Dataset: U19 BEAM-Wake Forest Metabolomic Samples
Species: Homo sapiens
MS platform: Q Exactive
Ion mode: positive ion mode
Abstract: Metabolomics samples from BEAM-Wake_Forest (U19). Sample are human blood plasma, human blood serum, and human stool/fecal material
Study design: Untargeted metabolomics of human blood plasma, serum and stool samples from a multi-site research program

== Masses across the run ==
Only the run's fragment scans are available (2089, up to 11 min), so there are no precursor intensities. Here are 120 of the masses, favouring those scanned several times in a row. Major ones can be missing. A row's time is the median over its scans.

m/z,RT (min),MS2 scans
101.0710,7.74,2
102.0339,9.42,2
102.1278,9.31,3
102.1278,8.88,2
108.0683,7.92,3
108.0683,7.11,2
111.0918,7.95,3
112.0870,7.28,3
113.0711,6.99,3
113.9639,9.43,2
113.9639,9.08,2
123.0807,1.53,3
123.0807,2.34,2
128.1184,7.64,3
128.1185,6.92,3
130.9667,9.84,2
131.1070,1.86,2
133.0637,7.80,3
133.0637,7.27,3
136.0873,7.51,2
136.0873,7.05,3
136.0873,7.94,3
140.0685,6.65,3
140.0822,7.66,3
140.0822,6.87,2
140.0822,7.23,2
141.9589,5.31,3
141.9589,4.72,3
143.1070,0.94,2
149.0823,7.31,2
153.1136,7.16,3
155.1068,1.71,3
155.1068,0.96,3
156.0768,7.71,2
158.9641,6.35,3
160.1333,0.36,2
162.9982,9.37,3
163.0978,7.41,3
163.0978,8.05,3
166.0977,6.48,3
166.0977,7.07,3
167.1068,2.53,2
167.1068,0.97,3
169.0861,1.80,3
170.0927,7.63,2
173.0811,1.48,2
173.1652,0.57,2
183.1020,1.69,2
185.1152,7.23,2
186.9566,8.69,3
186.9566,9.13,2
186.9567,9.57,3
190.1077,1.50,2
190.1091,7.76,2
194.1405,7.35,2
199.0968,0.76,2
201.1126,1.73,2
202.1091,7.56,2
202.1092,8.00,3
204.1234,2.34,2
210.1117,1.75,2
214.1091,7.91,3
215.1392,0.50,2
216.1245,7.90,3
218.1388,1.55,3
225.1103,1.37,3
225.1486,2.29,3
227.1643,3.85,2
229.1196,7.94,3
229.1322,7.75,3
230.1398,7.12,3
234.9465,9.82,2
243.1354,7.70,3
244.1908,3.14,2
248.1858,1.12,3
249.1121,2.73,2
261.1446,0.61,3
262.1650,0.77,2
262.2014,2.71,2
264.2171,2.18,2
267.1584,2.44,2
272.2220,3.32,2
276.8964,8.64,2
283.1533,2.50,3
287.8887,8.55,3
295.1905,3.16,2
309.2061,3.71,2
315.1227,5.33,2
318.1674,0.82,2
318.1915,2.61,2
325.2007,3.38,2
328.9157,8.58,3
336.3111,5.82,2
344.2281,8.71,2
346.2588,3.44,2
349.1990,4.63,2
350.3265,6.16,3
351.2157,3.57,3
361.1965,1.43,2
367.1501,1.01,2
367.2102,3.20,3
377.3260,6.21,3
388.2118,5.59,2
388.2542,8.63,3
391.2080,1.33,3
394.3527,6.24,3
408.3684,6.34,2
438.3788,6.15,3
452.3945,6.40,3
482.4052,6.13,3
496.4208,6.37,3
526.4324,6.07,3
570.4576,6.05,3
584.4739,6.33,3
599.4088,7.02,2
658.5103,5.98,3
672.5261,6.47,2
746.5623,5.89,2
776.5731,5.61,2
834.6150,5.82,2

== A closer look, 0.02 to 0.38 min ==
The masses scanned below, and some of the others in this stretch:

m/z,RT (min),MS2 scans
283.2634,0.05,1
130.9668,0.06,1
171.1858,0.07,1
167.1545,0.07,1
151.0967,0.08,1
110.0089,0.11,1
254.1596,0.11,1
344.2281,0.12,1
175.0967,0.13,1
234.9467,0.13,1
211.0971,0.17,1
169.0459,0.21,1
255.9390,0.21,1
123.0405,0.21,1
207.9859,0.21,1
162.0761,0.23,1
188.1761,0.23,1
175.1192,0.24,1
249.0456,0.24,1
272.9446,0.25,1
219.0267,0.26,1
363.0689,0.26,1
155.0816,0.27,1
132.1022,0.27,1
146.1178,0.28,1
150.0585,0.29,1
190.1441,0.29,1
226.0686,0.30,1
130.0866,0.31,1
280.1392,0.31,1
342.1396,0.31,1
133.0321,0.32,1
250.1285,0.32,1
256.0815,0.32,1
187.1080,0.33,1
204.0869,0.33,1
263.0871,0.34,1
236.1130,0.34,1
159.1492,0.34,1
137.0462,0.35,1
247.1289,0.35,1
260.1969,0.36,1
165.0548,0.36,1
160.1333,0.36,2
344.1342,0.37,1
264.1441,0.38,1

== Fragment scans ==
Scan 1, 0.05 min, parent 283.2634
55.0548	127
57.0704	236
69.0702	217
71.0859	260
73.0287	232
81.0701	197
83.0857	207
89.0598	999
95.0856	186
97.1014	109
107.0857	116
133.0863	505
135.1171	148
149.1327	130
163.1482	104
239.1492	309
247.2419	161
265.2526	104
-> Ion formula C18H35O2+; adduct and structure open. Confidence 1.00.
Fragment ions: 55.0548: C4H7+ | 57.0704: C4H9+ | 69.0702: C5H9+ | 71.0859: C5H11+ | 73.0287: C3H5O2+ | 81.0701: C6H9+ | 83.0857: C6H11+ | 95.0856: C7H11+ | 97.1014: C7H13+ | 107.0857: C8H11+ | 135.1171: C10H15+ | 149.1327: C11H17+ | 247.2419: C18H31+ (loss of 2 H2O) | 265.2526: C18H33O+ (loss of H2O)

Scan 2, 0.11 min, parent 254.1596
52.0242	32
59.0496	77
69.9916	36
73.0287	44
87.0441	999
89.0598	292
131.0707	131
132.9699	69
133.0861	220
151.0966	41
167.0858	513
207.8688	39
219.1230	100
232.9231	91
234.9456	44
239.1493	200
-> C10H24NO6+; most likely C10H20O6 as [M+NH4]+. No structure assigned. Confidence 0.99.
Fragment ions: 59.0496: C3H7O+ | 73.0287: C3H5O2+ | 87.0441: C4H7O2+ | 89.0598: C4H9O2+ | 131.0707: C6H11O3+ | 133.0861: C6H13O3+ | 151.0966: C6H15O4+ | 219.1230: C10H19O5+ (loss of H2O + NH3)

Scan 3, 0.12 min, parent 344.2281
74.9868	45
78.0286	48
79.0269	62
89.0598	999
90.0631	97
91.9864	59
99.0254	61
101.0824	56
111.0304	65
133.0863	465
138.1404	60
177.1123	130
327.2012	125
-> [M+NH4]+ of C14H30O8: heptaethylene glycol, OCCOCCOCCOCCOCCOCCOCCO, or an isomer much like it. Confidence 0.95. Class: Organooxygen compounds.
Fragment ions: 89.0598: C4H9O2+ | 133.0863: C6H13O3+ | 177.1123: C8H17O4+ | 327.2012: C14H31O8+ (loss of NH3)
Ranked candidates for C14H30O8 [M+NH4]+: heptaethylene glycol, OCCOCCOCCOCCOCCOCCOCCO 0.46 | something else 0.54

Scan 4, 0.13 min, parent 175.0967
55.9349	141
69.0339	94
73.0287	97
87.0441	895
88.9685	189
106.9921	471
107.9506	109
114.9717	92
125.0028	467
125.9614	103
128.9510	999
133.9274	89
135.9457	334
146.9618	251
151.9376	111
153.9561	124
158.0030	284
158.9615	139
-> Best ion formula, uncertain: C8H15O4+. The call may need more than this one scan. Some main peaks are unassigned, so the spectrum may be mixed.

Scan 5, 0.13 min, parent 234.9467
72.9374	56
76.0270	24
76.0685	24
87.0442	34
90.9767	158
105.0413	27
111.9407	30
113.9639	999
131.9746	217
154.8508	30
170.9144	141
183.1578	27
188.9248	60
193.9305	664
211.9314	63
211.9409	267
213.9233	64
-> Reads as inorganic or metal-containing ion. Confidence 0.80.

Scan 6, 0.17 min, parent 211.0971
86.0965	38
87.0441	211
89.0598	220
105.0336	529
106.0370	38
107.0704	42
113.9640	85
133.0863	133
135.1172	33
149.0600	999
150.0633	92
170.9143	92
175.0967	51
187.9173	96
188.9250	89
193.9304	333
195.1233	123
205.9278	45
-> [M+H]+ of C11H14O4; a weak lead is 2-(2-Hydroxyethoxy)ethyl benzoate, O=C(OCCOCCO)c1ccccc1 or something close to it. Confidence 0.52. Class: Benzene and substituted derivatives.
Fragment ions: 87.0441: C4H7O2+ | 89.0598: C4H9O2+ | 105.0336: C7H5O+ | 107.0704: C4H11O3+ | 149.0600: C9H9O2+ (loss of C2H6O2)
Ranked candidates for C11H14O4 [M+H]+: 2-(2-Hydroxyethoxy)ethyl benzoate, O=C(OCCOCCO)c1ccccc1 0.43 | something else 0.57

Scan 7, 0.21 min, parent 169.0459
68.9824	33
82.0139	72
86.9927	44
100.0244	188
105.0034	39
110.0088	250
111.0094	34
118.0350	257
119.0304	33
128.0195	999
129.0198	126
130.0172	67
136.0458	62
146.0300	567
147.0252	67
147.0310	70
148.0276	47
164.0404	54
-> Probably not a sample metabolite as such: magnesium adduct ion, MgC5H9N2O3+. This scan alone may not settle the call. Confidence 0.91.

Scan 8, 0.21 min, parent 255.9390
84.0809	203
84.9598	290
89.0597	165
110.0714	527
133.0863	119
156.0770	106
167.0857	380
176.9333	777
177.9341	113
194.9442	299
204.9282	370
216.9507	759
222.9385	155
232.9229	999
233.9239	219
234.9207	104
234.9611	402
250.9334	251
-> Reads as inorganic or metal-containing ion. Confidence 0.80.

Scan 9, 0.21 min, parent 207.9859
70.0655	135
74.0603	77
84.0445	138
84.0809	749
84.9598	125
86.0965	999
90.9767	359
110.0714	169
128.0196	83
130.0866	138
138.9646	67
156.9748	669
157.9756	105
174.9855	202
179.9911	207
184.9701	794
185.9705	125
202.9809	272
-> Probably not a sample metabolite as such: calcium adduct ion, CaC6H6N3OS+. Confidence 0.62.

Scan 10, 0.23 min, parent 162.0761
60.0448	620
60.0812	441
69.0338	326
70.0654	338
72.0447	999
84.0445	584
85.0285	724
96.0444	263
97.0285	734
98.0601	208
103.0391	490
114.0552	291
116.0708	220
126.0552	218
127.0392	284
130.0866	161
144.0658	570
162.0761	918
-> Ion formula C6H12NO4+; adduct and structure open. Confidence 1.00. Class: Organooxygen compounds.
Fragment ions: 60.0448: C2H6NO+ | 60.0812: C3H10N+ | 69.0338: C4H5O+ (loss of C2H7NO3) | 70.0654: C4H8N+ (loss of C2H4O4) | 72.0447: C3H6NO+ (loss of C3H6O3) | 84.0445: C4H6NO+ (loss of C2H6O3) | 85.0285: C4H5O2+ (loss of C2H7NO2) | 96.0444: C5H6NO+ | 97.0285: C5H5O2+ | 98.0601: C5H8NO+ (loss of CH2O2 + H2O) | 103.0391: C4H7O3+ (loss of C2H5NO) | 114.0552: C5H8NO2+ (loss of CH4O2) | 116.0708: C5H10NO2+ (loss of CH2O2) | 126.0552: C6H8NO2+ (loss of 2 H2O) | 127.0392: C6H7O3+ (loss of H2O + NH3) | 144.0658: C6H10NO3+ (loss of H2O) | 162.0761: C6H12NO4+ (precursor)

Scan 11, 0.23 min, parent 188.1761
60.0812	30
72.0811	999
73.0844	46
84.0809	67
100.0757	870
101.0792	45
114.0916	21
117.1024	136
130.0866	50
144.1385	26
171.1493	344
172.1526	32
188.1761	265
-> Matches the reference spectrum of N1-Acetylspermidine. Formula C9H21N3O, ion [M+H]+, structure CC(=O)NCCCNCCCCN. Compound class: Organic acids and derivatives / Carboximidic acids and derivatives.
Fragment ions: 72.0811: C4H10N+ (*CCCCN) | 84.0809: C5H10N+ | 100.0757: C5H10NO+ (*CCCNC(C)=O) | 114.0916: C6H12NO+ (loss of C3H10N2) | 117.1024: C5H13N2O+ (*NCCCNC(C)=O) | 171.1493: C9H19N2O+ (loss of NH3) | 188.1761: C9H22N3O+ (precursor)

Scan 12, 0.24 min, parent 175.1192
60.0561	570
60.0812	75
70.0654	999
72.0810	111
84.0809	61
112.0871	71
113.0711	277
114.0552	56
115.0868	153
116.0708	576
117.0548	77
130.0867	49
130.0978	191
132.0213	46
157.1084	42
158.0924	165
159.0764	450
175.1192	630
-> Level 3: C6H14N4O2 | [M+H]+ | Arginine or isomer | N=C(N)NCCCC(N)C(=O)O. Belongs to Carboxylic acids and derivatives.
Fragment ions: 70.0654: C4H8N+ | 72.0810: C4H10N+ | 112.0871: C5H10N3+ (loss of CH5NO2) | 113.0711: C5H9N2O+ (loss of CH6N2O) | 115.0868: C5H11N2O+ (loss of CH4N2O) | 116.0708: C5H10NO2+ (loss of CH5N3) | 130.0978: C5H12N3O+ (loss of CH3NO) | 157.1084: C6H13N4O+ (loss of H2O) | 158.0924: C6H12N3O2+ (loss of NH3) | 175.1192: C6H15N4O2+ (precursor)

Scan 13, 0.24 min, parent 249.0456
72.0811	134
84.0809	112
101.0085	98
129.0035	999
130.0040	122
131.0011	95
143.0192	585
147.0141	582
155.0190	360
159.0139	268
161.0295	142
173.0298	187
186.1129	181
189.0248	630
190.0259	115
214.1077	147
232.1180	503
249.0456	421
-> Mass differences fit C2H4O2 to 189.0248. No confident formula. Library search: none.

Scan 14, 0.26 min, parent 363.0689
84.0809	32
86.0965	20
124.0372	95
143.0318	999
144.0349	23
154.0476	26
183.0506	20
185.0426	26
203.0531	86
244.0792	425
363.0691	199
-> Ion formula C12H20KO10+; adduct and structure open. Another ion of the same compound would help confirm this.

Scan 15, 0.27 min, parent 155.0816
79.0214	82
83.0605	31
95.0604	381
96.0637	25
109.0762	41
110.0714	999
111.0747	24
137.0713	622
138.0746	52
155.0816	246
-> C7H11N2O2+; most likely C7H10N2O2 as [M+H]+. No structure assigned. Confidence 0.98.
Fragment ions: 95.0604: C5H7N2+ (loss of C2H4O2) | 109.0762: C6H9N2+ (loss of CH2O2) | 137.0713: C7H9N2O+ (loss of H2O) | 155.0816: C7H11N2O2+ (precursor)
Ranked candidates for C7H10N2O2 [M+H]+: 3-(1-methylimidazol-4-yl)propanoic acid, Cn1cnc(CCC(=O)O)c1 0.13 | something else 0.87

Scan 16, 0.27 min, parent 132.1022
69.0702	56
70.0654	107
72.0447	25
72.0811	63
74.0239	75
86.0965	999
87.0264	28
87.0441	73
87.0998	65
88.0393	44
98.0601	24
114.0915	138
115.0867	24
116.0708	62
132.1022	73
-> C6H14NO2+; most likely C6H13NO2 as [M+H]+. No structure assigned. Confidence 0.98. Class: Carboxylic acids and derivatives.
Fragment ions: 69.0702: C5H9+ (loss of CH5NO2) | 70.0654: C4H8N+ (loss of C2H6O2) | 72.0811: C4H10N+ (loss of C2H4O2) | 74.0239: C2H4NO2+ (loss of C4H10) | 86.0965: C5H12N+ (loss of CH2O2) | 87.0441: C4H7O2+ (loss of C2H7N) | 88.0393: C3H6NO2+ (loss of C3H8) | 114.0915: C6H12NO+ (loss of H2O) | 116.0708: C5H10NO2+ (loss of CH4) | 132.1022: C6H14NO2+ (precursor)
Ranked candidates for C6H13NO2 [M+H]+: Leucine, CC(C)CC(N)C(=O)O 0.23 | Isoleucine, CCC(C)C(N)C(=O)O 0.04 | something else 0.73

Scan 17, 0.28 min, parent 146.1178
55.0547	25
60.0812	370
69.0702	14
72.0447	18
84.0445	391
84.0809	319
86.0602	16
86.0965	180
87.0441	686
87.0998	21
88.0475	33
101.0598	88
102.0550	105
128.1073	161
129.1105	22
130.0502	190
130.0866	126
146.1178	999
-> Ion formula C7H16NO2+; adduct and structure open. Confidence 1.00.
Fragment ions: 60.0812: C3H10N+ (loss of C4H6O2) | 84.0445: C4H6NO+ | 84.0809: C5H10N+ (loss of C2H6O2) | 86.0965: C5H12N+ (loss of C2H4O2) | 87.0441: C4H7O2+ (loss of C3H9N) | 101.0598: C5H9O2+ (loss of C2H7N) | 102.0550: C4H8NO2+ (loss of C3H8) | 128.1073: C7H14NO+ (loss of H2O) | 130.0866: C6H12NO2+ (loss of CH4) | 146.1178: C7H16NO2+ (precursor)

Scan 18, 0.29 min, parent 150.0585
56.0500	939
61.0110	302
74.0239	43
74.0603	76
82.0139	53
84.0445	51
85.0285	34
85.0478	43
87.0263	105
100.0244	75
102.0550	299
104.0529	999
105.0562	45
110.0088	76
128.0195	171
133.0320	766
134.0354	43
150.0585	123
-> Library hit: Methionine; C5H11NO2S; [M+H]+; CSCCC(N)C(=O)O. Isomers are not excluded. Class: Organic acids and derivatives > Carboxylic acids and derivatives.
Fragment ions: 56.0500: C3H6N+ (loss of C2H6O2S) | 61.0110: C2H5S+ (loss of C3H7NO2) | 74.0239: C2H4NO2+ (loss of C3H8S) | 74.0603: C3H8NO+ (loss of C2H4OS) | 84.0445: C4H6NO+ | 85.0285: C4H5O2+ | 87.0263: C4H7S+ (loss of CH5NO2) | 102.0550: C4H8NO2+ (loss of CH4S) | 104.0529: C4H10NS+ (loss of CH2O2) | 133.0320: C5H9O2S+ (loss of NH3) | 150.0585: C5H12NO2S+ (precursor)

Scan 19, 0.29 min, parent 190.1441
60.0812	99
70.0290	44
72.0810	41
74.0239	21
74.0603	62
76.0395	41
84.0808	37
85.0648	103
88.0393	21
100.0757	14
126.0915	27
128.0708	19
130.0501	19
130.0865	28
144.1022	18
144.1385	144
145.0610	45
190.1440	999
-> Ion formula C9H20NO3+; adduct and structure open. Confidence 0.99.
Fragment ions: 60.0812: C3H10N+ | 70.0290: C3H4NO+ | 72.0810: C4H10N+ | 74.0239: C2H4NO2+ | 74.0603: C3H8NO+ | 76.0395: C2H6NO2+ | 84.0808: C5H10N+ | 85.0648: C5H9O+ | 88.0393: C3H6NO2+ | 100.0757: C5H10NO+ (loss of C4H10O2) | 126.0915: C7H12NO+ | 128.0708: C6H10NO2+ | 130.0865: C6H12NO2+ (loss of C3H8O) | 144.1022: C7H14NO2+ (loss of C2H6O) | 144.1385: C8H18NO+ (loss of CH2O2) | 190.1440: C9H20NO3+ (precursor)

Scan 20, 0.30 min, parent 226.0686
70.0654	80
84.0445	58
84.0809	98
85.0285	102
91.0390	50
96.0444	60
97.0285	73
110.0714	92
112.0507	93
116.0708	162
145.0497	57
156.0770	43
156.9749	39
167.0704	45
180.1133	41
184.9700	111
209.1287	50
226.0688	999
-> Ion formula C8H13NNaO5+; adduct and structure open. Another ion of the same compound would help confirm this. Confidence 0.97.
Fragment ions: 70.0654: C4H8N+ | 84.0445: C4H6NO+ | 84.0809: C5H10N+ | 85.0285: C4H5O2+ | 91.0390: C3H7O3+ | 96.0444: C5H6NO+ | 97.0285: C5H5O2+ | 116.0708: C5H10NO2+ | 145.0497: C6H9O4+ (loss of C2H4NNaO) | 226.0688: C8H13NNaO5+ (precursor)

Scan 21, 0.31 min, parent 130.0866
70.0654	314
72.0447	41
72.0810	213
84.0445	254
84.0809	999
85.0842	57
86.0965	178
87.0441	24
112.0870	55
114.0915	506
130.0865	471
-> Ion formula C6H12NO2+; adduct and structure open. Confidence 1.00. Class: Carboxylic acids and derivatives. May be an in-source fragment.
Fragment ions: 70.0654: C4H8N+ (loss of C2H4O2) | 72.0447: C3H6NO+ (loss of C3H6O) | 72.0810: C4H10N+ (loss of C2H2O2) | 84.0445: C4H6NO+ (loss of C2H6O) | 84.0809: C5H10N+ (loss of CH2O2) | 86.0965: C5H12N+ (loss of CO2) | 130.0865: C6H12NO2+ (precursor)

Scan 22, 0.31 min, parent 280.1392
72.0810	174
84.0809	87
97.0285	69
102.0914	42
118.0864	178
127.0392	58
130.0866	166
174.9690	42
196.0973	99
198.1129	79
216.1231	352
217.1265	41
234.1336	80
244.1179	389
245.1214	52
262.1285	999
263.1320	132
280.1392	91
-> C11H22NO7+; most likely C11H21NO7 as [M+H]+. No structure assigned. Confidence 0.99. Class: Carboxylic acids and derivatives.
Fragment ions: 72.0810: C4H10N+ | 84.0809: C5H10N+ | 97.0285: C5H5O2+ | 102.0914: C5H12NO+ | 118.0864: C5H12NO2+ | 127.0392: C6H7O3+ | 130.0866: C6H12NO2+ | 196.0973: C10H14NO3+ | 198.1129: C10H16NO3+ | 216.1231: C10H18NO4+ (loss of CH2O2 + H2O) | 234.1336: C10H20NO5+ (loss of CH2O2) | 244.1179: C11H18NO5+ (loss of 2 H2O) | 262.1285: C11H20NO6+ (loss of H2O) | 280.1392: C11H22NO7+ (precursor)
Ranked candidates for C11H21NO7 [M+H]+: N-(1-Deoxy-1-fructosyl)valine, CC(C)C(NCC1(O)OC(CO)C(O)C1O)C(=O)O 0.16 | CC(C)C(NCC(=O)C(O)C(O)C(O)CO)C(=O)O 0.08 | N-(1-deoxy-fructopyranos-1-yl)-valine betaine, CC(C)C(NCC1(O)OCC(O)C(O)C1O)C(=O)O 0.07 | something else 0.69

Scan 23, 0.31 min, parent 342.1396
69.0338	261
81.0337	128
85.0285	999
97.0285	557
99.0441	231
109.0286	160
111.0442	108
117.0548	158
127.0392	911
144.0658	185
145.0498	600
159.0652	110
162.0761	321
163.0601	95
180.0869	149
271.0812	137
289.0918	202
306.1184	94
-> Ion formula C12H24NO10+; adduct and structure open. Confidence 1.00.
Fragment ions: 69.0338: C4H5O+ | 81.0337: C5H5O+ | 85.0285: C4H5O2+ | 97.0285: C5H5O2+ | 99.0441: C5H7O2+ | 109.0286: C6H5O2+ | 111.0442: C6H7O2+ | 117.0548: C5H9O3+ | 127.0392: C6H7O3+ | 145.0498: C6H9O4+ | 159.0652: C7H11O4+ | 162.0761: C6H12NO4+ | 163.0601: C6H11O5+ | 180.0869: C6H14NO5+ | 271.0812: C12H15O7+ | 289.0918: C12H17O8+ (loss of 2 H2O + NH3) | 306.1184: C12H20NO8+ (loss of 2 H2O)

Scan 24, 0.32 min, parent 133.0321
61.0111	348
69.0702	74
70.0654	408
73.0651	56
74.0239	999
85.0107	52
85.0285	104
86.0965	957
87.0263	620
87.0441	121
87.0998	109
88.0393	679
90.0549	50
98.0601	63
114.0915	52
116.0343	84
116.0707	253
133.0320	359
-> Comes out with scan 18, and the two masses fit one molecule, C5H11NO2S, as [M+H]+ there and [M+H-NH3]+ here. Going by this scan only: Mass differences fit CH2O2 to 87.0263, CH4S to 85.0285. Small ions: 87.0441 C4H7O2+, 85.0285 C4H5O2+, 73.0651 C4H9O+, 69.0702 C5H9+. No confident formula. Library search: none.

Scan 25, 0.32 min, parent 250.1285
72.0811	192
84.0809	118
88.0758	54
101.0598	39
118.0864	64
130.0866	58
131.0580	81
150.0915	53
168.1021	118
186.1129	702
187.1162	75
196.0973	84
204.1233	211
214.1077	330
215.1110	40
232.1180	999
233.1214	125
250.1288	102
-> C10H20NO6+; most likely C10H19NO6 as [M+H]+. No structure assigned. Confidence 0.99. Class: Carboxylic acids and derivatives.
Fragment ions: 72.0811: C4H10N+ | 84.0809: C5H10N+ | 88.0758: C4H10NO+ | 118.0864: C5H12NO2+ | 130.0866: C6H12NO2+ | 150.0915: C9H12NO+ | 168.1021: C9H14NO2+ | 186.1129: C9H16NO3+ (loss of CH2O2 + H2O) | 196.0973: C10H14NO3+ (loss of 3 H2O) | 204.1233: C9H18NO4+ (loss of CH2O2) | 214.1077: C10H16NO4+ (loss of 2 H2O) | 232.1180: C10H18NO5+ (loss of H2O) | 250.1288: C10H20NO6+ (precursor)
Ranked candidates for C10H19NO6 [M+H]+: CC(C)C(NCC1(O)OCC(O)C1O)C(=O)O (in silico) 0.14 | CC(C)C(NCC(=O)C(O)C(O)CO)C(=O)O 0.13 | O=C(O)CCCCNCC1(O)OCC(O)C1O 0.04 | something else 0.69

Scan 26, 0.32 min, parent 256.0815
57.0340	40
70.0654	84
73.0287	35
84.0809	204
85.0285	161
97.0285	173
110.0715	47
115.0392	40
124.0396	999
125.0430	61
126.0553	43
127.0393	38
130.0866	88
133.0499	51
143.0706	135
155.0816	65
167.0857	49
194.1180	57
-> Ion formula C11H14NO6+; adduct and structure open. Confidence 0.99.
Fragment ions: 70.0654: C4H8N+ | 84.0809: C5H10N+ | 85.0285: C4H5O2+ | 97.0285: C5H5O2+ | 124.0396: C6H6NO2+ | 126.0553: C6H8NO2+ | 133.0499: C5H9O4+ | 143.0706: C7H11O3+

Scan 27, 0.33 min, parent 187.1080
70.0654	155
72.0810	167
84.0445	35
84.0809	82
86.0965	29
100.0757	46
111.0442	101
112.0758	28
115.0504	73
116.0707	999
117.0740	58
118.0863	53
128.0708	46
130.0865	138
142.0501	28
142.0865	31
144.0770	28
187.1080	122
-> Ion formula C8H15N2O3+; adduct and structure open. Confidence 1.00. Class: Carboxylic acids and derivatives.
Fragment ions: 70.0654: C4H8N+ | 72.0810: C4H10N+ | 84.0809: C5H10N+ | 100.0757: C5H10NO+ (loss of C3H5NO2) | 111.0442: C6H7O2+ (loss of C2H8N2O) | 115.0504: C4H7N2O2+ (loss of C4H8O) | 116.0707: C5H10NO2+ (loss of C3H5NO) | 118.0863: C5H12NO2+ (loss of C3H3NO) | 128.0708: C6H10NO2+ (loss of C2H5NO) | 130.0865: C6H12NO2+ (loss of C2H3NO) | 187.1080: C8H15N2O3+ (precursor)

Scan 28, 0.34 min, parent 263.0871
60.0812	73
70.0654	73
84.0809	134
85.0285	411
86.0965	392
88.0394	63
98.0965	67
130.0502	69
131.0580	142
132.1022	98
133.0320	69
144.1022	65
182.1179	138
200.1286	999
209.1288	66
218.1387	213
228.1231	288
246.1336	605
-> Small ions: 132.1022 C6H14NO2+, 130.0502 C5H8NO3+, 88.0394 C3H6NO2+, 85.0285 C4H5O2+, 70.0654 C4H8N+, 60.0812 C3H10N+. Commonly read as 85.0285 (the acylcarnitine marker), though other structures fit. No confident formula. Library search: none.

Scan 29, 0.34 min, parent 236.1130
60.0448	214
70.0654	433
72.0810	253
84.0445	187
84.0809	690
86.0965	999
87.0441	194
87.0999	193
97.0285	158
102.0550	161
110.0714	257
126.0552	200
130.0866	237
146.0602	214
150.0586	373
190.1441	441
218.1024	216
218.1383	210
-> C9H18NO6+; most likely C9H17NO6 as [M+H]+. No structure assigned. Confidence 0.94.
Fragment ions: 60.0448: C2H6NO+ | 70.0654: C4H8N+ | 72.0810: C4H10N+ | 84.0445: C4H6NO+ | 84.0809: C5H10N+ | 86.0965: C5H12N+ | 87.0441: C4H7O2+ | 97.0285: C5H5O2+ | 102.0550: C4H8NO2+ | 126.0552: C6H8NO2+ | 130.0866: C6H12NO2+ | 146.0602: C9H8NO+ | 218.1024: C9H16NO5+ (loss of H2O)
Ranked candidates for C9H17NO6 [M+H]+: N-[3,4,5-trihydroxy-6-(hydroxymethyl)oxan-2-yl]propanamide, CCC(=O)NC1OC(CO)C(O)C(O)C1O 0.08 | CCC(=O)NC1C(O)OC(CO)C(O)C1O 0.07 | something else 0.85

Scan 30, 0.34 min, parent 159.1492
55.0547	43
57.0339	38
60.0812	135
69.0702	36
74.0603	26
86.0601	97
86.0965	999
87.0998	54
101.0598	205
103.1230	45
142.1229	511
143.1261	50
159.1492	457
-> C8H18N2O, seen as [M+H]+. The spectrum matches C3:0 Cadaverine, CCC(=O)NCCCCCN (MSI level 2).
Fragment ions: 55.0547: C4H7+ | 57.0339: C3H5O+ | 60.0812: C3H10N+ (loss of C5H9NO) | 69.0702: C5H9+ (loss of C3H10N2O) | 74.0603: C3H8NO+ (loss of C5H11N) | 86.0601: C4H8NO+ (*CNC(=O)CC) | 86.0965: C5H12N+ (*CCCCCN) | 103.1230: C5H15N2+ (*NCCCCCN) | 142.1229: C8H16NO+ (loss of NH3) | 159.1492: C8H19N2O+ (precursor)

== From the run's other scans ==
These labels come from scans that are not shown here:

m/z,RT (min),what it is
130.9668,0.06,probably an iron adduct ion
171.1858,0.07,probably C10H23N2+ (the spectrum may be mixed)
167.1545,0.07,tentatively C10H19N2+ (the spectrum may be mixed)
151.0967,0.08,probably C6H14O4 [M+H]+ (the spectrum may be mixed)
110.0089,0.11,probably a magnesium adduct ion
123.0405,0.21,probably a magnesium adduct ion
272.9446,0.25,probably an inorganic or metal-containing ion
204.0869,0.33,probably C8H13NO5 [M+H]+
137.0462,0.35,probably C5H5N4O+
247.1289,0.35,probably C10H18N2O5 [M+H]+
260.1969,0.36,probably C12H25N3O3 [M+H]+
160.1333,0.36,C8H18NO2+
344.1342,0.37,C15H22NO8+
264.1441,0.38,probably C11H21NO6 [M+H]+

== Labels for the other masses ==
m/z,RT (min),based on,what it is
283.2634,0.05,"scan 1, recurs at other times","C18H35O2+ (perhaps background, or a peak's tail)"
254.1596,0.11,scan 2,probably C10H20O6 [M+NH4]+
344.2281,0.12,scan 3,"heptaethylene glycol or an isomer, C14H30O8 [M+NH4]+, usually a lab contaminant"
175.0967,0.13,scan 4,tentatively C8H15O4+ (the spectrum may be mixed)
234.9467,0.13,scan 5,probably an inorganic or metal-containing ion
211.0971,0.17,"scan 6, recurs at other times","tentatively 2-(2-Hydroxyethoxy)ethyl benzoate or an isomer, C11H14O4 [M+H]+, usually a lab contaminant (perhaps background, or a peak's tail)"
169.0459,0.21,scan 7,probably a magnesium adduct ion
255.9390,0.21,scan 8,probably an inorganic or metal-containing ion
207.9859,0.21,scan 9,probably a calcium adduct ion
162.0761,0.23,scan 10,C6H12NO4+
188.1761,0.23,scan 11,"putatively N1-Acetylspermidine, C9H21N3O [M+H]+"
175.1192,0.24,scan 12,"tentatively Arginine or an isomer, C6H14N4O2 [M+H]+"
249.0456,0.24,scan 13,unlabelled
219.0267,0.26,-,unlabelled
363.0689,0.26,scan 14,probably C12H20KO10+
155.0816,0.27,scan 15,probably C7H10N2O2 [M+H]+
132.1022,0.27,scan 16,probably C6H13NO2 [M+H]+
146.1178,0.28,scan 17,C7H16NO2+
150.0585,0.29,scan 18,"putatively Methionine, C5H11NO2S [M+H]+"
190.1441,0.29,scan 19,C9H20NO3+
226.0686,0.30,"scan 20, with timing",probably [M+Na]+ of the molecule that gives 204.0869 (C8H13NO5)
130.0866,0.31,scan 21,C6H12NO2+
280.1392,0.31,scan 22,probably C11H21NO7 [M+H]+
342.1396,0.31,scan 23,C12H24NO10+
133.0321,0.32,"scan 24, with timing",probably [M+H-NH3]+ of the molecule that gives 150.0585 (putatively Methionine)
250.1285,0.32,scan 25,probably C10H19NO6 [M+H]+
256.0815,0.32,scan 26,C11H14NO6+
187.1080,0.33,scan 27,C8H15N2O3+
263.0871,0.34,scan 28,unlabelled
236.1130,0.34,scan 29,probably C9H17NO6 [M+H]+
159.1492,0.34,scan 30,"putatively C3:0 Cadaverine, C8H18N2O [M+H]+"
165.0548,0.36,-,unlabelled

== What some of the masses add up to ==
- At 0.29 min, 2 masses probably come from one molecule, putatively Methionine (C5H11NO2S): 150.0585 [M+H]+ and 133.0321 [M+H-NH3]+.
- At 0.33 min, 2 masses probably come from one molecule, C8H13NO5: 204.0869 [M+H]+ and 226.0686 [M+Na]+.